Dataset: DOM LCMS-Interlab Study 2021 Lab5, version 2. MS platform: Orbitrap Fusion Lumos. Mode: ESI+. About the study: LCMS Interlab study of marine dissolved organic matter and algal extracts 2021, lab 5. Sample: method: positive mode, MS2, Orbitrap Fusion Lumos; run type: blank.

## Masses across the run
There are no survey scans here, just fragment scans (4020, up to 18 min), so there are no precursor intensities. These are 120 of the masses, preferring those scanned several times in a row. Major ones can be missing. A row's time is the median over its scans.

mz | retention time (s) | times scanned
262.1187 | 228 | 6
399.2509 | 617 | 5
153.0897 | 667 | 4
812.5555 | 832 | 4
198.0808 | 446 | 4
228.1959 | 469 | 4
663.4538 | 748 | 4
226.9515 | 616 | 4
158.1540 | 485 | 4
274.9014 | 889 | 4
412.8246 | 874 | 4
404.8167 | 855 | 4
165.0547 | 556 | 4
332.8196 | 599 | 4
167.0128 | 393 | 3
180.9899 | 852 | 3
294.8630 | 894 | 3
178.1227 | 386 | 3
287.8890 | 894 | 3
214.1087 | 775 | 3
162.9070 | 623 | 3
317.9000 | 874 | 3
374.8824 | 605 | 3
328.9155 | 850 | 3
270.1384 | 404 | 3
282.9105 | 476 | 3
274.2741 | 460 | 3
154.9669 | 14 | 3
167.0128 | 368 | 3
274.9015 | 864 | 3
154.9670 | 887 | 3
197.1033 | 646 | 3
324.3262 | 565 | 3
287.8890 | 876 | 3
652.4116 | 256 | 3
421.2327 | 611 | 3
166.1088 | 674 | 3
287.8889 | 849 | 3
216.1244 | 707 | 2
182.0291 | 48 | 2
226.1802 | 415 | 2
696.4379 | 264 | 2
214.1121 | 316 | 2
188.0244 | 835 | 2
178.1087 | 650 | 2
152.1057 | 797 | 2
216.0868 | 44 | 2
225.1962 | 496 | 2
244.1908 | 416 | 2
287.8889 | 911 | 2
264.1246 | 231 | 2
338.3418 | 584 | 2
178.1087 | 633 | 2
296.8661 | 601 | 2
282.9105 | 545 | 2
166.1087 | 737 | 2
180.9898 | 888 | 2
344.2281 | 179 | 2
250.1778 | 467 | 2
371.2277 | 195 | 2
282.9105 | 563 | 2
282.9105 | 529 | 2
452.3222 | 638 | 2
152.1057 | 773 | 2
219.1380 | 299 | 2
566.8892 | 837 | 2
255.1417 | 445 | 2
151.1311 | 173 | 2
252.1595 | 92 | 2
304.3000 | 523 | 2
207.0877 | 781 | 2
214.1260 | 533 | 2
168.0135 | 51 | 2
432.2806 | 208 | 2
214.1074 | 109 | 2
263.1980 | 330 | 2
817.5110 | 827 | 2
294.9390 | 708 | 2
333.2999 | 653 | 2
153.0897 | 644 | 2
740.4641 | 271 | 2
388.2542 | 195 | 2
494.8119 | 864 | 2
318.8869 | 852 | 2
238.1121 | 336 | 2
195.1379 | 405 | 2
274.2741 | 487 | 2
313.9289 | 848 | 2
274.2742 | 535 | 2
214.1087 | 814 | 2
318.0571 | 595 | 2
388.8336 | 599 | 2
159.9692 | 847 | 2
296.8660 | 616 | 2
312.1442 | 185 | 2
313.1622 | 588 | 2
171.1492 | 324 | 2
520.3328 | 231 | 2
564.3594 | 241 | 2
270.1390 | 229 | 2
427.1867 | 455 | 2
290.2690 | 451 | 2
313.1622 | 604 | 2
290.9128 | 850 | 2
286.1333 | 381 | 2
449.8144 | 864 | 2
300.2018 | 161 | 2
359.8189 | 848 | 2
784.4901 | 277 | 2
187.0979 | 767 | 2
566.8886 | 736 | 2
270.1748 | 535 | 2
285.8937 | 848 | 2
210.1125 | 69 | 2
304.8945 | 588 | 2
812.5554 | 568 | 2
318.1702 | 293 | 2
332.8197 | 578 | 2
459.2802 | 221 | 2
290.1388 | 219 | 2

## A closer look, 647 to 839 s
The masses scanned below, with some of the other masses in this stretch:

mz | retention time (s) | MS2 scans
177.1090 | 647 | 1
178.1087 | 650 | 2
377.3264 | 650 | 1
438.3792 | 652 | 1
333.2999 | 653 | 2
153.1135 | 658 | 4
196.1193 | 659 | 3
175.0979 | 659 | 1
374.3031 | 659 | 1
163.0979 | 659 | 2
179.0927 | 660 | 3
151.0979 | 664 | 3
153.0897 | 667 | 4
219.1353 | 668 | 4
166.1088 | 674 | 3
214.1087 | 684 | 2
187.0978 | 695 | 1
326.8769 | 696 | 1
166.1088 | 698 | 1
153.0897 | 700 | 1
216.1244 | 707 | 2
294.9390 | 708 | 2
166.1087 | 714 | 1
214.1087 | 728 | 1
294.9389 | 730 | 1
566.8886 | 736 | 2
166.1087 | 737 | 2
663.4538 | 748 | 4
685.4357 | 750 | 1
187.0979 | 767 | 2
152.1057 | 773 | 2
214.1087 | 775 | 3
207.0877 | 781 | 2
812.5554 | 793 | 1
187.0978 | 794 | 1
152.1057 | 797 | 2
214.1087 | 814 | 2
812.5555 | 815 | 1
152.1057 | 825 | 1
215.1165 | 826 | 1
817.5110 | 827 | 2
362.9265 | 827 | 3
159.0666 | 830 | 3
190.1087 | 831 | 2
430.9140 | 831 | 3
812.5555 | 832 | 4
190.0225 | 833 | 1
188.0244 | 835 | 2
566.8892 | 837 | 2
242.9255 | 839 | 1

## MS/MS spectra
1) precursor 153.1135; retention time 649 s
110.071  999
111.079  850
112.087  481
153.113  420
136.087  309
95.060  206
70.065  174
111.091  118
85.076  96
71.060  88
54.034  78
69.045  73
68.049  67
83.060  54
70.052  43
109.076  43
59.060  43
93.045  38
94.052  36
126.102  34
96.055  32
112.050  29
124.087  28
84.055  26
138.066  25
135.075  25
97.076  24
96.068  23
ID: Assigned ions: 136.087 C7H10N3+, 112.087 C5H10N3+, 110.071 C5H8N3+. Ion formula C7H13N4+; adduct and structure open.

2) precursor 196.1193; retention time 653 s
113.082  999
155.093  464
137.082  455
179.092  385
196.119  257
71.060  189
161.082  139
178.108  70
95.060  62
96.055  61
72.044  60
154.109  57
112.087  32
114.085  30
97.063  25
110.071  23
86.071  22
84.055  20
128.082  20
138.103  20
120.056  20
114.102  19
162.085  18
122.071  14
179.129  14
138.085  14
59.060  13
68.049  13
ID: Ion formula C8H14N5O+; adduct and structure open.

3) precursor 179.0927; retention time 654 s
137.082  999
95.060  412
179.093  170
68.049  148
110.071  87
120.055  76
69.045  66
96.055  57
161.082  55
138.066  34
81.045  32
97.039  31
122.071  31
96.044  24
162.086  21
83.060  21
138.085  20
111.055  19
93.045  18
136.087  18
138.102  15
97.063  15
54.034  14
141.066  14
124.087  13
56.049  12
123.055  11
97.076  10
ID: Fragment formulas: 137.082 C6H9N4+, 120.055 C6H6N3+, 110.071 C5H8N3+, 95.060 C5H7N2+, 69.045 C3H5N2+, 68.049 C4H6N+. Ion formula C8H11N4O+; adduct and structure open.

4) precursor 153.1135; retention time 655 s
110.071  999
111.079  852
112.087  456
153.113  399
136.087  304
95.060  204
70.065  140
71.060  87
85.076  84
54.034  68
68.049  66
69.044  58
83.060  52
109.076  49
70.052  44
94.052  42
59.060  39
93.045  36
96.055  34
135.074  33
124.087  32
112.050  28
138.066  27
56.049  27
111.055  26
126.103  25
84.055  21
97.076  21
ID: Assigned product ions: 136.087 C7H10N3+, 112.087 C5H10N3+, 110.071 C5H8N3+, 95.060 C5H7N2+. Ion formula C7H13N4+; adduct and structure open.

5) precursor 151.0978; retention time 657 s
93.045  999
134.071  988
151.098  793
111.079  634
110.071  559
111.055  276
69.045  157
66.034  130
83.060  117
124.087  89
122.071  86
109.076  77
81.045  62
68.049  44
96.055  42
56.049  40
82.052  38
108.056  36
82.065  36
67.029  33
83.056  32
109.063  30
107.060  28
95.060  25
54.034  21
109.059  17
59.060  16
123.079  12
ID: Ion formula C7H11N4+; adduct and structure open.

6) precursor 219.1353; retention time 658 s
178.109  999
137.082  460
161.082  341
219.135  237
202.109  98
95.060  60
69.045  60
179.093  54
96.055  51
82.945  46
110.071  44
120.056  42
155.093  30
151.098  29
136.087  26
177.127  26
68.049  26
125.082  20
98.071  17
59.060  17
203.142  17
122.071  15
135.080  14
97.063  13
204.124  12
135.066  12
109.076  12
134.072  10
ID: Ion formula C10H15N6+; adduct and structure open.

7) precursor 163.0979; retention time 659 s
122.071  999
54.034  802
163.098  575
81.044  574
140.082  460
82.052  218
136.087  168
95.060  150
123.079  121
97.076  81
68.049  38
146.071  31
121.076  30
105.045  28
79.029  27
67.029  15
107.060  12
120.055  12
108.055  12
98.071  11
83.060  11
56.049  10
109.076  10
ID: Fragments: 122.071 C6H8N3+, 81.044 C4H5N2+, 54.034 C3H4N+. Ion formula C8H11N4+; adduct and structure open.

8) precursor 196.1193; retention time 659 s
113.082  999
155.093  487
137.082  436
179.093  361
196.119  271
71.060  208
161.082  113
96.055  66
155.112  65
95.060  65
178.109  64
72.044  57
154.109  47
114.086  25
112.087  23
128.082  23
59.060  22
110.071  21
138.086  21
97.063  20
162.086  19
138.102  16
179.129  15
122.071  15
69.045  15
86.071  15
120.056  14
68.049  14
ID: Ion formula C8H14N5O+; adduct and structure open.

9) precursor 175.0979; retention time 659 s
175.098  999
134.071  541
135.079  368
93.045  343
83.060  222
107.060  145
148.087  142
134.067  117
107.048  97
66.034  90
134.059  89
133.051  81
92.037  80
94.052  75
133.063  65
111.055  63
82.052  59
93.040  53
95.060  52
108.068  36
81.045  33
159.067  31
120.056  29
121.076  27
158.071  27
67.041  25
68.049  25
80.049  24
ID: Ion formula C9H11N4+; adduct and structure open.

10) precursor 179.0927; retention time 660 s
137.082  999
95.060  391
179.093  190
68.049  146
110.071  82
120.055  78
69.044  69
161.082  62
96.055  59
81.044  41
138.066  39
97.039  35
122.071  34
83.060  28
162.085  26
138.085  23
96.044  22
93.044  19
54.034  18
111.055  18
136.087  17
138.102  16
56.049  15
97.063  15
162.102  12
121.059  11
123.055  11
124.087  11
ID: Ion formula C8H11N4O+; adduct and structure open.

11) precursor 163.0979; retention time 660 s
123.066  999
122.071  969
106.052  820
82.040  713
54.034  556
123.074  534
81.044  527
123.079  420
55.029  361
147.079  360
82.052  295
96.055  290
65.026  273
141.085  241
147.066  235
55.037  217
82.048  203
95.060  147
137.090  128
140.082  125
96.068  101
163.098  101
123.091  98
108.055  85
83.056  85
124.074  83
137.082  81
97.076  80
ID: Ion formula C8H11N4+; adduct and structure open.

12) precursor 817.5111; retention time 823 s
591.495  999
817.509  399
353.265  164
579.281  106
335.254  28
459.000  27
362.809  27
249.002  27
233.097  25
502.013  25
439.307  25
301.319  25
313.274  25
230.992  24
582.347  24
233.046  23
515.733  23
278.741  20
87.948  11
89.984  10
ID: Fragments: 591.495 C35H68NaO5+, 353.265 C19H38NaO4+. A weak lead: SQDG 32:0, C41H78O12S, [M+Na]+.

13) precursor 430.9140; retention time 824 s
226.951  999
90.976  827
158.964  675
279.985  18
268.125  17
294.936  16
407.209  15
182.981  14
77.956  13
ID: Likely salt cluster ion.

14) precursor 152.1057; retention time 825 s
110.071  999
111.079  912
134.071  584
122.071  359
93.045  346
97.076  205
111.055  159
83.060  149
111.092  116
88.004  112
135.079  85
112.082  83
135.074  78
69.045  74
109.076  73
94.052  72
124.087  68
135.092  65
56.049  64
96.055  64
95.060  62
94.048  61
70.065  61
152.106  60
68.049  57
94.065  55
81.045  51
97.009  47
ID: Small ions: 122.071 C6H8N3+, 110.071 C5H8N3+, 97.076 C5H9N2+, 93.045 C5H5N2+, 83.060 C4H7N2+. No confident formula. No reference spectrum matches.

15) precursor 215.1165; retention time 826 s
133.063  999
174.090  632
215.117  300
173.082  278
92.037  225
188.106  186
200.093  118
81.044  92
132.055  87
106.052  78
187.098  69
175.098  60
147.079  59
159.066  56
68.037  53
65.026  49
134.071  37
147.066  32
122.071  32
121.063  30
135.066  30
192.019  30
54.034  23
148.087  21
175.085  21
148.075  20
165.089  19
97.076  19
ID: Precursor loses HCN to 188.106. Small ions: 173.082 C9H9N4+, 159.066 C8H7N4+, 81.044 C4H5N2+. No confident formula. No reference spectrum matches.

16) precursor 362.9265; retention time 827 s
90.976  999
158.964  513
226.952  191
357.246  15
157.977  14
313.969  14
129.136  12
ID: Likely salt cluster ion.

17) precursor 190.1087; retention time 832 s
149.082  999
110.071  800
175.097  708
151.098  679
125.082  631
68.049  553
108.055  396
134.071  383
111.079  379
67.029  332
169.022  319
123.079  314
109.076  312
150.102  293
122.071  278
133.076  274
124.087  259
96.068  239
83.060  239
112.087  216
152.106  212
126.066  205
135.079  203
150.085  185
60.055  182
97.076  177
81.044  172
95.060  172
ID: Ion formula C9H12N5+; adduct and structure open. A better scan would help confirm this.

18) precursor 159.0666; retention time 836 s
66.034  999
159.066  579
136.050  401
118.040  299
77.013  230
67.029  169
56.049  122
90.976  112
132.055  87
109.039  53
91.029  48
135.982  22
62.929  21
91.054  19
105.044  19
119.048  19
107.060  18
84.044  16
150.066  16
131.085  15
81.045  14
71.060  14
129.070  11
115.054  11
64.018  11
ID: Ion C8H7N4+, likely [M+H]+ of C8H6N4; structure open.

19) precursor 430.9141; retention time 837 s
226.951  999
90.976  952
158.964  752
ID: Likely salt cluster ion.

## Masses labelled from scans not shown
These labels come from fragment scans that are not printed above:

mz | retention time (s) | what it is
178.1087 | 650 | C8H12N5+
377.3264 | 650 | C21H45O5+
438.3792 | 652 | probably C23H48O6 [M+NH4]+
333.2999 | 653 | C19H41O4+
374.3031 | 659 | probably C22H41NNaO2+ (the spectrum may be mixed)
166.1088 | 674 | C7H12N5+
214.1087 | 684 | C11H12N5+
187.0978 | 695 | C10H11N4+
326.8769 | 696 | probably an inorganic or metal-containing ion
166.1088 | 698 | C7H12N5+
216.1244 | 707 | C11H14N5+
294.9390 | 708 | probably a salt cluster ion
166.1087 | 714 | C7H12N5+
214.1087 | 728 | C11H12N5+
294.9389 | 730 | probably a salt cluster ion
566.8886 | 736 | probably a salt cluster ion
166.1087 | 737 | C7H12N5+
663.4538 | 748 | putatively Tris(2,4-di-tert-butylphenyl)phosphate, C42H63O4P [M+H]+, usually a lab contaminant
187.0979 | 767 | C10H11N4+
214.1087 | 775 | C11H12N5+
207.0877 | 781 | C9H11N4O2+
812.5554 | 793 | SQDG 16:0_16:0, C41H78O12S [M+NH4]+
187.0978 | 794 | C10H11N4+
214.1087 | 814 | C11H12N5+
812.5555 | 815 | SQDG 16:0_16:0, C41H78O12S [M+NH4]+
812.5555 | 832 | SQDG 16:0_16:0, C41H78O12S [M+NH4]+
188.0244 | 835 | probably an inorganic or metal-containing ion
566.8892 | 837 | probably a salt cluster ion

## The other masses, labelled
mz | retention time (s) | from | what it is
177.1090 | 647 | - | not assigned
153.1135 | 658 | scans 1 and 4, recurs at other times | C7H13N4+ (perhaps background, or a peak's tail)
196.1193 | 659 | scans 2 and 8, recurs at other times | C8H14N5O+ (perhaps background, or a peak's tail)
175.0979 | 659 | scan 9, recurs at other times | C9H11N4+ (perhaps background, or a peak's tail)
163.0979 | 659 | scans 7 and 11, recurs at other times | C8H11N4+ (perhaps background, or a peak's tail)
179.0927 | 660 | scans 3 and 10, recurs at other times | C8H11N4O+ (perhaps background, or a peak's tail)
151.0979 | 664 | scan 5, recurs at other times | C7H11N4+ (perhaps background, or a peak's tail)
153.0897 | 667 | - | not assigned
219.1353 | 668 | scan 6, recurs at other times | C10H15N6+ (perhaps background, or a peak's tail)
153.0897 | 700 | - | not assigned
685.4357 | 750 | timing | probably [M+Na]+ of the molecule that gives 663.4538 (putatively Tris(2,4-di-tert-butylphenyl)phosphate), usually a lab contaminant
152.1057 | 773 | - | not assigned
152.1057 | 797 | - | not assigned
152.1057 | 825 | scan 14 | not assigned
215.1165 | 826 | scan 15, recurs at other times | not assigned (perhaps background, or a peak's tail)
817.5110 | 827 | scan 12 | tentatively SQDG 32:0, C41H78O12S [M+Na]+
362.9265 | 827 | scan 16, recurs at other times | probably a salt cluster ion (perhaps background, or a peak's tail)
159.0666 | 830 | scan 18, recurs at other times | probably C8H6N4 [M+H]+ (perhaps background, or a peak's tail)
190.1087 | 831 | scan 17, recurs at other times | probably C9H12N5+ (perhaps background, or a peak's tail)
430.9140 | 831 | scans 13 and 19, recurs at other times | probably a salt cluster ion (perhaps background, or a peak's tail)
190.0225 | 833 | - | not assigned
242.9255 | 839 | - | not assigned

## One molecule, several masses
- At 748 s, 2 masses probably come from one molecule, putatively Tris(2,4-di-tert-butylphenyl)phosphate (C42H63O4P), usually a lab contaminant: 663.4538 [M+H]+ and 685.4357 [M+Na]+.